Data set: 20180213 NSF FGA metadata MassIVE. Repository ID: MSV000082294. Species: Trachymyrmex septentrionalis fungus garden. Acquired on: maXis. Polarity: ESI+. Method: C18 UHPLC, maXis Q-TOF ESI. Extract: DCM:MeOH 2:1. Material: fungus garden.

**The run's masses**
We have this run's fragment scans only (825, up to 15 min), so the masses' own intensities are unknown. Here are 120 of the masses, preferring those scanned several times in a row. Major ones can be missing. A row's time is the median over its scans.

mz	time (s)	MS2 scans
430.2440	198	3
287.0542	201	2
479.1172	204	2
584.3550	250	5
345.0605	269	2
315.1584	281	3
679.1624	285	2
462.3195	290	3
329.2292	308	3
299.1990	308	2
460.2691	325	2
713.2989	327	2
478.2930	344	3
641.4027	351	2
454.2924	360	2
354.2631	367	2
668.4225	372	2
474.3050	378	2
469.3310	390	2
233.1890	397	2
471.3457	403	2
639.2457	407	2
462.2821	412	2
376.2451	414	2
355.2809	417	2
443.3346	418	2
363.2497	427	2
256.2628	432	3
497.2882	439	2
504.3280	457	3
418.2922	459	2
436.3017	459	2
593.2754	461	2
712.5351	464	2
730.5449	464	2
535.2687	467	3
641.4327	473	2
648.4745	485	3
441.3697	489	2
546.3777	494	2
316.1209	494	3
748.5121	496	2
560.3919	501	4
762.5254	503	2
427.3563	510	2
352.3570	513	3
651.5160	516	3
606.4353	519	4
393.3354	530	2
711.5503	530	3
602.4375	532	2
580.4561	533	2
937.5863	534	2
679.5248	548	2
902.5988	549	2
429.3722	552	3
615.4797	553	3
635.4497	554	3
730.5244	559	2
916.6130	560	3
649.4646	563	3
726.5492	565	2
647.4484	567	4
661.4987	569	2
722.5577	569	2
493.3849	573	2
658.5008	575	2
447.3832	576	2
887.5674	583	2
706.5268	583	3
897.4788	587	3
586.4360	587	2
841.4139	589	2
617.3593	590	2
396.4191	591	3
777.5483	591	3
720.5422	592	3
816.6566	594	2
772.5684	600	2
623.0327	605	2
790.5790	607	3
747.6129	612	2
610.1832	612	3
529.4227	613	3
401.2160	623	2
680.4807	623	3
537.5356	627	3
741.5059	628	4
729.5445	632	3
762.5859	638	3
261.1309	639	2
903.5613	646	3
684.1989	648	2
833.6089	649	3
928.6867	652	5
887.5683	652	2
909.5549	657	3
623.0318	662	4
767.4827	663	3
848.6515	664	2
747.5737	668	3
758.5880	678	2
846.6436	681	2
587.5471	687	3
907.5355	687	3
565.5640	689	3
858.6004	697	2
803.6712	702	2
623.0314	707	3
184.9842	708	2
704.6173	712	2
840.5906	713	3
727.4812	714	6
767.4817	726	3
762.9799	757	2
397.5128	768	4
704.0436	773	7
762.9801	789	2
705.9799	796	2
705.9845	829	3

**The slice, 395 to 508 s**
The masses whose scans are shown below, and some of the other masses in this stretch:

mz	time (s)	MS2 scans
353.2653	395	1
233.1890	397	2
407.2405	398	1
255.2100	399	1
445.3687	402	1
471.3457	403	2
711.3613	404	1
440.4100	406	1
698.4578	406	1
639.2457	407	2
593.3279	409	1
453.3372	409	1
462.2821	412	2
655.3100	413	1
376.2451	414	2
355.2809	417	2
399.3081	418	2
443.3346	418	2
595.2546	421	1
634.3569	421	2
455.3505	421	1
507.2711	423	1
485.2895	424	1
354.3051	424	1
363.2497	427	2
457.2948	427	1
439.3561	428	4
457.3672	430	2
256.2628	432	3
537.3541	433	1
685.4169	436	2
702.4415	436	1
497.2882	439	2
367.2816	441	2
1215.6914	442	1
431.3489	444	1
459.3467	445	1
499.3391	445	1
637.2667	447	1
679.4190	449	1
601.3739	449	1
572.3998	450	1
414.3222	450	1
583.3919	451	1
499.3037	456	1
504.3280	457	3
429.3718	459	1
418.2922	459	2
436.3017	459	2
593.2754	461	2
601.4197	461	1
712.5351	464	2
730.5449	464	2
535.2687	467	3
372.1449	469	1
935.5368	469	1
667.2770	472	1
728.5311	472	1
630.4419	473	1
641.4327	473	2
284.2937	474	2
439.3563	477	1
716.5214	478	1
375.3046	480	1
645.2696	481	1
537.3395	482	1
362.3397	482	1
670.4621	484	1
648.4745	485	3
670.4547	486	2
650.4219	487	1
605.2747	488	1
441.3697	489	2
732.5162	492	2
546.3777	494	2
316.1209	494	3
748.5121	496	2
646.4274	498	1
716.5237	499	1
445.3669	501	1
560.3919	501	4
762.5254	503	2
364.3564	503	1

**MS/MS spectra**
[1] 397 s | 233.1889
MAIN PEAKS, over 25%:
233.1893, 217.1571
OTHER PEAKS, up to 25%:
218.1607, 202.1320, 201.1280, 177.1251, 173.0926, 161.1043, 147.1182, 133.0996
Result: Ion C16H25O+, likely [M+H]+ of C16H24O; structure open. A better scan would help confirm this.
Assigned peaks: 133.0996 = C10H13+; 217.1571 = C15H21O+ (CH4 lost); 233.1893 = C16H25O+ precursor

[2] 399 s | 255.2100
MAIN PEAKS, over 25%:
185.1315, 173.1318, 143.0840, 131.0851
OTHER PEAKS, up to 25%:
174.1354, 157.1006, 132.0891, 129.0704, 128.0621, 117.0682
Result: Ion formula C19H27+; adduct and structure open.
Possible structures (probability): 18-Norabieta-8,11,13-trien-4-ol, CC(C)c1ccc2c(c1)CCC1C(C)(O)CCCC21C as [M+H-H2O]+, p=31%; CC1=CCCC2(C)c3ccc(C(C)C)cc3CCC12 as [M+H]+ (in silico), p=6%; CC1=CCC2(C)c3ccc(C(C)C)cc3CCC2C1 as [M+H]+, p=4%; none of these, p=59%
Assigned peaks: 129.0704 = C10H9+; 131.0851 = C10H11+; 143.0840 = C11H11+; 157.1006 = C12H13+ (C7H14 lost); 173.1318 = C13H17+ (C6H10 lost); 185.1315 = C14H17+ (C5H10 lost)

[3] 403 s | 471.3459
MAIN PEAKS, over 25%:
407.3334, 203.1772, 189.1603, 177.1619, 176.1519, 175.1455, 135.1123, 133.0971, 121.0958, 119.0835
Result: Ion formula C30H47O4+; adduct and structure open. Much of the strong signal is not assigned to this ion.

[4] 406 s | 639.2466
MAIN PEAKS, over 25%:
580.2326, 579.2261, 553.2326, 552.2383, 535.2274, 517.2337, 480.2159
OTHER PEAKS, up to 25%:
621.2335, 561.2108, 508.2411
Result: Precursor loses H2O to 621.2335, C2H4O2 to 579.2261. Candidate ion formulas, none certain: C38H36N2NaO6+, score 0.11.

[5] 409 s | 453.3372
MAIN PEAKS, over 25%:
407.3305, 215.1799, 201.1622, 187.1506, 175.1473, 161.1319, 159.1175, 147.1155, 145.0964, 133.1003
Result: Ion formula C30H45O3+; adduct and structure open. Class: Prenol lipids.
Assigned peaks: 133.1003 = C10H13+; 147.1155 = C11H15+; 159.1175 = C12H15+; 161.1319 = C12H17+; 175.1473 = C13H19+; 201.1622 = C15H21+; 215.1799 = C16H23+; 407.3305 = C29H43O+ (CH2O2 lost)

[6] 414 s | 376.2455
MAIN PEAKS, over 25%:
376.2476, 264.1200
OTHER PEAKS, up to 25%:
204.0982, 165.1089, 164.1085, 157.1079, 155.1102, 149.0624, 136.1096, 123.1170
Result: Tentative composition C20H35NNaO4+. A better scan would help confirm this.
Assigned peaks: 123.1170 = C9H15+; 136.1096 = C7H15NNa+; 204.0982 = C10H15NNaO2+; 264.1200 = C12H19NNaO4+; 376.2476 = C20H35NNaO4+ precursor

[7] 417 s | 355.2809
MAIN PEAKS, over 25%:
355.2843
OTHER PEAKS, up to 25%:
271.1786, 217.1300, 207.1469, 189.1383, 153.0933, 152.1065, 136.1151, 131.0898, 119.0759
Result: Tentative composition C21H39O4+. A better scan would help confirm this.

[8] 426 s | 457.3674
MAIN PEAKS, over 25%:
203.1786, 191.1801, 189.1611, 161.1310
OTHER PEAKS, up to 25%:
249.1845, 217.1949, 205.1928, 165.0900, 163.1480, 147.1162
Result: Tentatively Oleanolic acid, CC1(C)CCC2(C(=O)O)CCC3(C)C(=CCC4C5(C)CCC(O)C(C)(C)C5CCC43C)C2C1 or a related isomer (C30H48O3, [M+H]+). Class: Prenol lipids.
Possible structures for C30H48O3 [M+H]+ (probability): Oleanolic acid, CC1(C)CCC2(C(=O)O)CCC3(C)C(=CCC4C5(C)CCC(O)C(C)(C)C5CCC43C)C2C1, p=20%; Ursolic acid, CC1CCC2(C(=O)O)CCC3(C)C(=CCC4C5(C)CCC(O)C(C)(C)C5CCC43C)C2C1C, p=12%; Katonic acid, CC1(C(=O)O)CCC2(C)CCC3(C)C(=CCC4C5(C)CCC(O)C(C)(C)C5CCC43C)C2C1, p=7%; Ursolic acid (Malol), CC1CC(C(=O)O)C2CCC3(C)C(=CCC4C5(C)CCC(O)C(C)(C)C5CCC43C)C2C1C, p=5%; Oleanolic Acid (Caryophyllin), CC1(C)CC(C(=O)O)C2CCC3(C)C(=CCC4C5(C)CCC(O)C(C)(C)C5CCC43C)C2C1, p=5%; none of these, p=51%
Assigned peaks: 147.1162 = C11H15+; 161.1310 = C12H17+; 163.1480 = C12H19+; 165.0900 = C10H13O2+; 191.1801 = C14H23+; 203.1786 = C15H23+; 217.1949 = C16H25+; 249.1845 = C16H25O2+

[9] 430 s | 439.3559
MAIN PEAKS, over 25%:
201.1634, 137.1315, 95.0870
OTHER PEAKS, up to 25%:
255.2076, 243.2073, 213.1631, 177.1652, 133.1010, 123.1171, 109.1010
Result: Ion formula C30H47O2+; adduct and structure open.
Possible structures for C30H48O3 [M+H-H2O]+ (probability): Betulinic Acid, C=C(C)C1CCC2(C(=O)O)CCC3(C)C(CCC4C5(C)CCC(O)C(C)(C)C5CCC43C)C12, p=44%; none of these, p=56%
Assigned peaks: 109.1010 = C8H13+; 123.1171 = C9H15+; 133.1010 = C10H13+; 137.1315 = C10H17+; 201.1634 = C15H21+; 213.1631 = C16H21+

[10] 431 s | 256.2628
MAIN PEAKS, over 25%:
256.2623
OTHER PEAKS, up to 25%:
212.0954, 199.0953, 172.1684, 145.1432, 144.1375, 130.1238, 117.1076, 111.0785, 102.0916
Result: Tentative composition C16H34NO+. A better scan would help confirm this.

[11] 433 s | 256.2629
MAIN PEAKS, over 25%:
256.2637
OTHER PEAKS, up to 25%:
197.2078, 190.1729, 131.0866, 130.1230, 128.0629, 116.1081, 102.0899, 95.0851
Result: Ion C16H34NO+, likely [M+H]+ of C16H33NO; structure open. Class: Fatty Acyls.
Possible structures for C16H33NO [M+H]+ (probability): N,N-dimethyltetradecanamide, CCCCCCCCCCCCCC(=O)N(C)C, p=31%; Palmitamide, CCCCCCCCCCCCCCCC(N)=O, p=4%; none of these, p=65%
Assigned peaks: 95.0851 = C7H11+; 102.0899 = C5H12NO+; 116.1081 = C6H14NO+; 130.1230 = C7H16NO+; 256.2637 = C16H34NO+ precursor

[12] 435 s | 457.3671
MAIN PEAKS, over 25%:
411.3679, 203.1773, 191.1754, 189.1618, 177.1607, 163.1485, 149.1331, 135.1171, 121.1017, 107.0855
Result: Ion formula C30H49O3+; adduct and structure open. Class: Prenol lipids.
Assigned peaks: 107.0855 = C8H11+; 121.1017 = C9H13+; 135.1171 = C10H15+; 149.1331 = C11H17+; 163.1485 = C12H19+; 189.1618 = C14H21+; 203.1773 = C15H23+

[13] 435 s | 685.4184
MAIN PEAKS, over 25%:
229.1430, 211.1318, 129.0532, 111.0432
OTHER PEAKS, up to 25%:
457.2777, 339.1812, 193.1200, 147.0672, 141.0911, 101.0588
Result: Tentative composition C36H61O12+.
Possible structures for C36H60O12 [M+H]+ (probability): O=C1CCCCC(=O)OCCCCCCOC(=O)CCCCC(=O)OCCCCCCOC(=O)CCCCC(=O)OCCCCCCO1 (in silico), p=13%; none of these, p=87%
Assigned peaks: 101.0588 = C5H9O2+; 111.0432 = C6H7O2+; 129.0532 = C6H9O3+; 141.0911 = C8H13O2+; 211.1318 = C12H19O3+; 229.1430 = C12H21O4+; 339.1812 = C18H27O6+; 457.2777 = C24H41O8+

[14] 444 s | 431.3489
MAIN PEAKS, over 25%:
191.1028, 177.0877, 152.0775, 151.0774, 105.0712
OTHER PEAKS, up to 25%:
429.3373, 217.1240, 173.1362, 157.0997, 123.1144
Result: Unassigned.

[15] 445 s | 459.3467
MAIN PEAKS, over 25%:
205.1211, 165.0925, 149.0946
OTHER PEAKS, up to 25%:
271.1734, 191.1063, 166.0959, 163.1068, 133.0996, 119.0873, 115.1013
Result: Tentative composition C29H47O4+.

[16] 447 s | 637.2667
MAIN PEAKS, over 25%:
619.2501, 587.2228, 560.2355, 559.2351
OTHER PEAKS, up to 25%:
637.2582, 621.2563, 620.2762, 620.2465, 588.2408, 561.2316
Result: Tentative composition C36H37N4O7+.
Assigned peaks: 559.2351 = C34H31N4O4+ (C2H6O3 lost); 560.2355 = C31H34N3O7+ (C5H3N lost); 561.2316 = C30H33N4O7+ (C6H4 lost); 587.2228 = C35H31N4O5+; 619.2501 = C36H35N4O6+ (H2O lost); 637.2582 = C36H37N4O7+ precursor

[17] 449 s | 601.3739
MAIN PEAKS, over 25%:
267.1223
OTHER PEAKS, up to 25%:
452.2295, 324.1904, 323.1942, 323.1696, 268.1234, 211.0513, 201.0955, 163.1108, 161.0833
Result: Not annotated.

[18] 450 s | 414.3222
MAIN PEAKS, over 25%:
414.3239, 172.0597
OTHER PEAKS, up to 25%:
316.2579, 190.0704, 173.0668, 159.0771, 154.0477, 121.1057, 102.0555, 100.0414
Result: Low-mass fragments fit 102.0555 C4H8NO2+.

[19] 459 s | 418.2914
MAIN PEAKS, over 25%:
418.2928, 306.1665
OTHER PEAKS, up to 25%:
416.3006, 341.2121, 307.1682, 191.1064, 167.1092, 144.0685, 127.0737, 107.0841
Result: Tentative composition C23H41NNaO4+. Another ion of the same compound would help confirm this.

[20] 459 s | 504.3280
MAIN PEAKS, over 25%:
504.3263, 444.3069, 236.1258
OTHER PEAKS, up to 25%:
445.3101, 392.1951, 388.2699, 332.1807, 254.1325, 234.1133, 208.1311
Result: Precursor loses C2H4O2 to 444.3069. Candidate ion formulas, none certain: C24H46N3O8+, score 0.08.

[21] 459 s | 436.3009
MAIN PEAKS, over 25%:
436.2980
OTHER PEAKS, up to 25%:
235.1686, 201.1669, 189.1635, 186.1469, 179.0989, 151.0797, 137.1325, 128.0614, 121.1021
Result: Low-mass fragments fit 137.1325 C10H17+, 121.1021 C9H13+.

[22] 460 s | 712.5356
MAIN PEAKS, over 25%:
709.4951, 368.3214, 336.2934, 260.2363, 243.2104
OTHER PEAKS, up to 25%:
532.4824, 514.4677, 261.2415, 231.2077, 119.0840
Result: Tentative composition C40H74NO9+.
Assigned peaks: 119.0840 = C9H11+; 243.2104 = C18H27+; 260.2363 = C18H30N+

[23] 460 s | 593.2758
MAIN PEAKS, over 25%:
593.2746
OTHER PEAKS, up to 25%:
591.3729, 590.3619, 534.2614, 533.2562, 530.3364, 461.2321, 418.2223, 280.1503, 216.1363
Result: Precursor loses C2H4O2 to 533.2562, C5H8O4 to 461.2321.

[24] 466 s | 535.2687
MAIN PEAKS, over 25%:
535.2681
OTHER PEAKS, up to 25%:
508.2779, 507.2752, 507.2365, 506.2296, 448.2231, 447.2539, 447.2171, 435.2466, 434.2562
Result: Precursor loses CO to 507.2752, C2H4 to 507.2365.

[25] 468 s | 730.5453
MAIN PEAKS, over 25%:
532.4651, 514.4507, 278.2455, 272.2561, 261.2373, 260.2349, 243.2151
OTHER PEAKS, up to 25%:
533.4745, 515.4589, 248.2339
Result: Tentative composition C40H76NO10+. A better scan would help confirm this.
Assigned peaks: 260.2349 = C18H30N+; 272.2561 = C16H34NO2+; 278.2455 = C18H32NO+

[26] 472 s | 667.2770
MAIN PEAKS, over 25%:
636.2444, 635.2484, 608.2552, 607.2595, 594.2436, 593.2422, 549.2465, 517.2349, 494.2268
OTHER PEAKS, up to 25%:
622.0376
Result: Tentative composition C37H39N4O8+. Class: Tetrapyrroles and derivatives.
Assigned peaks: 494.2268 = C27H32N3O6+; 593.2422 = C34H33N4O6+ (C3H6O2 lost); 635.2484 = C36H35N4O7+ (CH4O lost)

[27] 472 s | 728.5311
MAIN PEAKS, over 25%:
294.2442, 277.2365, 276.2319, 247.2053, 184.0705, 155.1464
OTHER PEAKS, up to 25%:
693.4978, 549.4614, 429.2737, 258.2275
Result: Precursor loses H2O + NH3 to 693.4978.

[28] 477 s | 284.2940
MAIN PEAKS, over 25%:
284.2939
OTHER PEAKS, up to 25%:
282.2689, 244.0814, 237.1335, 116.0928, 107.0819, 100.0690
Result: Tentative composition C18H38NO+.

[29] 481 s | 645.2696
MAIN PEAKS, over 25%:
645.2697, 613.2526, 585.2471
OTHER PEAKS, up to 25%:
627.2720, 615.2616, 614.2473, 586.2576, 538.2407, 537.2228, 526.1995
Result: Precursor loses CH2O to 615.2616, C2H4O2 to 585.2471.

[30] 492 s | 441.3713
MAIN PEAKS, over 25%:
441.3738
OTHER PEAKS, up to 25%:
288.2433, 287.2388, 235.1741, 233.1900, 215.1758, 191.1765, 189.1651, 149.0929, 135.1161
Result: Ion C30H49O2+, likely [M+H]+ of C30H48O2; structure open.

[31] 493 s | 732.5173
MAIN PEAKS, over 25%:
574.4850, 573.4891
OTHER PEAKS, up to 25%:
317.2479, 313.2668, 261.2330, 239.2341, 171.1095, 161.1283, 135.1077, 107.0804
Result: Tentative composition C39H75NO9P+.
Assigned peaks: 317.2479 = C21H33O2+; 573.4891 = C37H65O4+; 574.4850 = C36H64NO4+

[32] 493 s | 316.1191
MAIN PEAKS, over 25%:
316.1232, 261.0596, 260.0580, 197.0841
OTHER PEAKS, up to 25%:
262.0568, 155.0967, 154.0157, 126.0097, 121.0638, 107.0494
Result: [M+H]+ of C17H18ClN3O; best candidate, uncertain: Bumetrizole, Cc1cc(-n2nc3ccc(Cl)cc3n2)c(O)c(C(C)(C)C)c1.
Possible structures for C17H18ClN3O [M+H]+ (probability): Bumetrizole, Cc1cc(-n2nc3ccc(Cl)cc3n2)c(O)c(C(C)(C)C)c1, p=57%; none of these, p=43%
Assigned peaks: 107.0494 = C7H7O+; 121.0638 = C8H9O+; 126.0097 = C6H5ClN+; 154.0157 = C6H5ClN3+; 197.0841 = C10H14ClN2+; 260.0580 = C13H11ClN3O+ (C4H8 lost); 316.1232 = C17H19ClN3O+ precursor

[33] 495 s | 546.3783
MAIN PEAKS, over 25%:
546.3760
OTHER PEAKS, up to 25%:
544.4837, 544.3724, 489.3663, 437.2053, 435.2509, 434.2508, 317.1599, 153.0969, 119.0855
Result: Low-mass fragments fit 119.0855 C9H11+.

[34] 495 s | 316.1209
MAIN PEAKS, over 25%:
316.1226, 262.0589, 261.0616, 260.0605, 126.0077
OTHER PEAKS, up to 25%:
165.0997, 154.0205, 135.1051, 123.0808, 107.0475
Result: Ion formula C17H19ClN3O+; adduct and structure open.

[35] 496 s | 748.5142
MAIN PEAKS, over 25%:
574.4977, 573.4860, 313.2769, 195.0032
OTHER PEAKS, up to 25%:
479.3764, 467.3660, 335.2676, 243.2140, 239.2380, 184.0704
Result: Tentative composition C39H75NO10P+. A better scan would help confirm this.
Assigned peaks: 195.0032 = C5H8O6P+; 239.2380 = C16H31O+; 335.2676 = C18H40O3P+; 467.3660 = C28H52O3P+; 573.4860 = C37H65O4+; 574.4977 = C33H69NO4P+

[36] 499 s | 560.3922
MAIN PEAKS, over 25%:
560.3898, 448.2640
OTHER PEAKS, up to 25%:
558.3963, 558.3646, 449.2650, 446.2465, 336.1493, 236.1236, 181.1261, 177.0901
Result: Ion C31H55NNaO6+, likely [M+Na]+ of C31H55NO6; structure open. A better scan would help confirm this.
Assigned peaks: 177.0901 = C11H13O2+; 236.1236 = C11H19NNaO3+; 446.2465 = C23H37NNaO6+; 448.2640 = C23H39NNaO6+; 560.3898 = C31H55NNaO6+ precursor

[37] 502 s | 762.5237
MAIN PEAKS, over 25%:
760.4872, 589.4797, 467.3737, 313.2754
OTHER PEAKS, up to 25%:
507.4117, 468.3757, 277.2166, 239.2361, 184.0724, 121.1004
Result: Tentative composition C40H77NO10P+. Class: Glycerophospholipids.
Assigned peaks: 121.1004 = C9H13+; 184.0724 = C5H15NO4P+; 239.2361 = C16H31O+; 277.2166 = C18H29O2+; 467.3737 = C28H51O5+; 589.4797 = C37H65O5+

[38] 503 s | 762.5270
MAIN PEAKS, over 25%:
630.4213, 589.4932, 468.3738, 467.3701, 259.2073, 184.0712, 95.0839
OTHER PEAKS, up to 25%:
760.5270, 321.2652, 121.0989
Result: Ion C40H77NO10P+, likely [M+H]+ of C40H76NO10P; structure open. Class: Glycerophospholipids.
Assigned peaks: 259.2073 = C18H27O+; 467.3701 = C28H51O5+; 589.4932 = C34H70O5P+

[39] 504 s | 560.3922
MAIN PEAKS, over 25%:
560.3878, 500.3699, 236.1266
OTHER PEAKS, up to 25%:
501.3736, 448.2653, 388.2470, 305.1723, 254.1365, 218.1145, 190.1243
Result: Ion C31H55NNaO6+, likely [M+Na]+ of C31H55NO6; structure open.
Assigned peaks: 218.1145 = C11H17NNaO2+; 388.2470 = C21H35NNaO4+; 448.2653 = C23H39NNaO6+; 500.3699 = C29H51NNaO4+ (C2H4O2 lost); 560.3878 = C31H55NNaO6+ precursor

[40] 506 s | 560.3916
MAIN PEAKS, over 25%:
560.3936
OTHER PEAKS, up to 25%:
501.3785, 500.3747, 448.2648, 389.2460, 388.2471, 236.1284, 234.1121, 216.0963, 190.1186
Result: Ion C31H55NNaO6+, likely [M+Na]+ of C31H55NO6; structure open.
Assigned peaks: 190.1186 = C10H17NNaO+; 234.1121 = C13H16NO3+; 236.1284 = C13H18NO3+; 388.2471 = C21H35NNaO4+; 448.2648 = C23H39NNaO6+; 500.3747 = C31H50NO4+; 560.3936 = C31H55NNaO6+ precursor

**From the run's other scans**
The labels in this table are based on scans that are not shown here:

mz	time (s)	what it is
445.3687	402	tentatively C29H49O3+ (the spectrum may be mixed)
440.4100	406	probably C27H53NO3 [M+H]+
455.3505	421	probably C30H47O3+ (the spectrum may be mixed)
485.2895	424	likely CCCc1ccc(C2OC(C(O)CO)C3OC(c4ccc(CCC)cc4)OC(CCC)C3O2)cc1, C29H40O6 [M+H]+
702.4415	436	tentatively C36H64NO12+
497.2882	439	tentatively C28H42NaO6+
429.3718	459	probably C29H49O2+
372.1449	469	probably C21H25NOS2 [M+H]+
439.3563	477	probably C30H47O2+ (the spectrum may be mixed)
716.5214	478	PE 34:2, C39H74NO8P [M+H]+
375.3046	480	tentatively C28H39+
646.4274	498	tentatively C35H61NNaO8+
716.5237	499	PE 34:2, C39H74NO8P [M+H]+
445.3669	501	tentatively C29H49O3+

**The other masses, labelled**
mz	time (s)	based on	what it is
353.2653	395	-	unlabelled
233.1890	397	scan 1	probably C16H24O [M+H]+
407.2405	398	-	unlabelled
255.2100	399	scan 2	C19H27+
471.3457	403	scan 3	probably C30H47O4+ (the spectrum may be mixed)
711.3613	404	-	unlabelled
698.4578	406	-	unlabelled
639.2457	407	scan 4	unlabelled
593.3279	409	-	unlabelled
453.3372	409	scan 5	C30H45O3+
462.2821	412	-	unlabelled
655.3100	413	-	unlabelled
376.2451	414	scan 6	tentatively C20H35NNaO4+
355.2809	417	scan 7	tentatively C21H39O4+
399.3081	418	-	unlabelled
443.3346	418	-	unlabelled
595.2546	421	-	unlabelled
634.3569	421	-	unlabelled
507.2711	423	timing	probably [M+Na]+ of the molecule that gives 485.2895 (C29H40O6)
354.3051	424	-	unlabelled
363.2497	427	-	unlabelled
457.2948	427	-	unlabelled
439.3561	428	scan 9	C30H47O2+
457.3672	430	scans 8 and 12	tentatively Oleanolic acid or an isomer, C30H48O3 [M+H]+
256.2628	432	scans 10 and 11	probably C16H33NO [M+H]+
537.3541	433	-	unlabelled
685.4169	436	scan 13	tentatively C36H61O12+
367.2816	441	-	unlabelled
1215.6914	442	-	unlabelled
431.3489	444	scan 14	unlabelled
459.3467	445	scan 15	tentatively C29H47O4+
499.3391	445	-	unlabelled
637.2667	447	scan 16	tentatively C36H37N4O7+
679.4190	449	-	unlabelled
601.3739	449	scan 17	unlabelled
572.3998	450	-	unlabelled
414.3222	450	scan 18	unlabelled
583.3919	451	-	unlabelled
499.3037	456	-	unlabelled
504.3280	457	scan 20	unlabelled
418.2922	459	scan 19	tentatively C23H41NNaO4+
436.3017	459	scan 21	unlabelled
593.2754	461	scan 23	unlabelled
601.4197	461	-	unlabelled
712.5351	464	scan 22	tentatively C40H74NO9+
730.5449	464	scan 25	tentatively C40H76NO10+
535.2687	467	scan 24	unlabelled
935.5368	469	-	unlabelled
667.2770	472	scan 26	tentatively C37H39N4O8+
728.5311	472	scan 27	unlabelled
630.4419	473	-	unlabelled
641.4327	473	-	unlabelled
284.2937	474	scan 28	tentatively C18H38NO+
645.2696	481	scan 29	unlabelled
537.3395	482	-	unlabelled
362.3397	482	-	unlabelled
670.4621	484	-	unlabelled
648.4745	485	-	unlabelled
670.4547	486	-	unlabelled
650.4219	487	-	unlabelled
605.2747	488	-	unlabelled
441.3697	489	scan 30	probably C30H48O2 [M+H]+
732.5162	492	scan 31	tentatively C39H75NO9P+
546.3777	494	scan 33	unlabelled
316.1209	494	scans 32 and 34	tentatively Bumetrizole, C17H18ClN3O [M+H]+, usually a lab contaminant
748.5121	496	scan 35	tentatively C39H75NO10P+
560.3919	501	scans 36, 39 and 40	probably C31H55NO6 [M+Na]+
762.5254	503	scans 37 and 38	probably C40H76NO10P [M+H]+
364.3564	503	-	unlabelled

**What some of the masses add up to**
- At 424 s, 2 masses probably come from one molecule, likely CCCc1ccc(C2OC(C(O)CO)C3OC(c4ccc(CCC)cc4)OC(CCC)C3O2)cc1 (C29H40O6): 485.2895 [M+H]+ and 507.2711 [M+Na]+.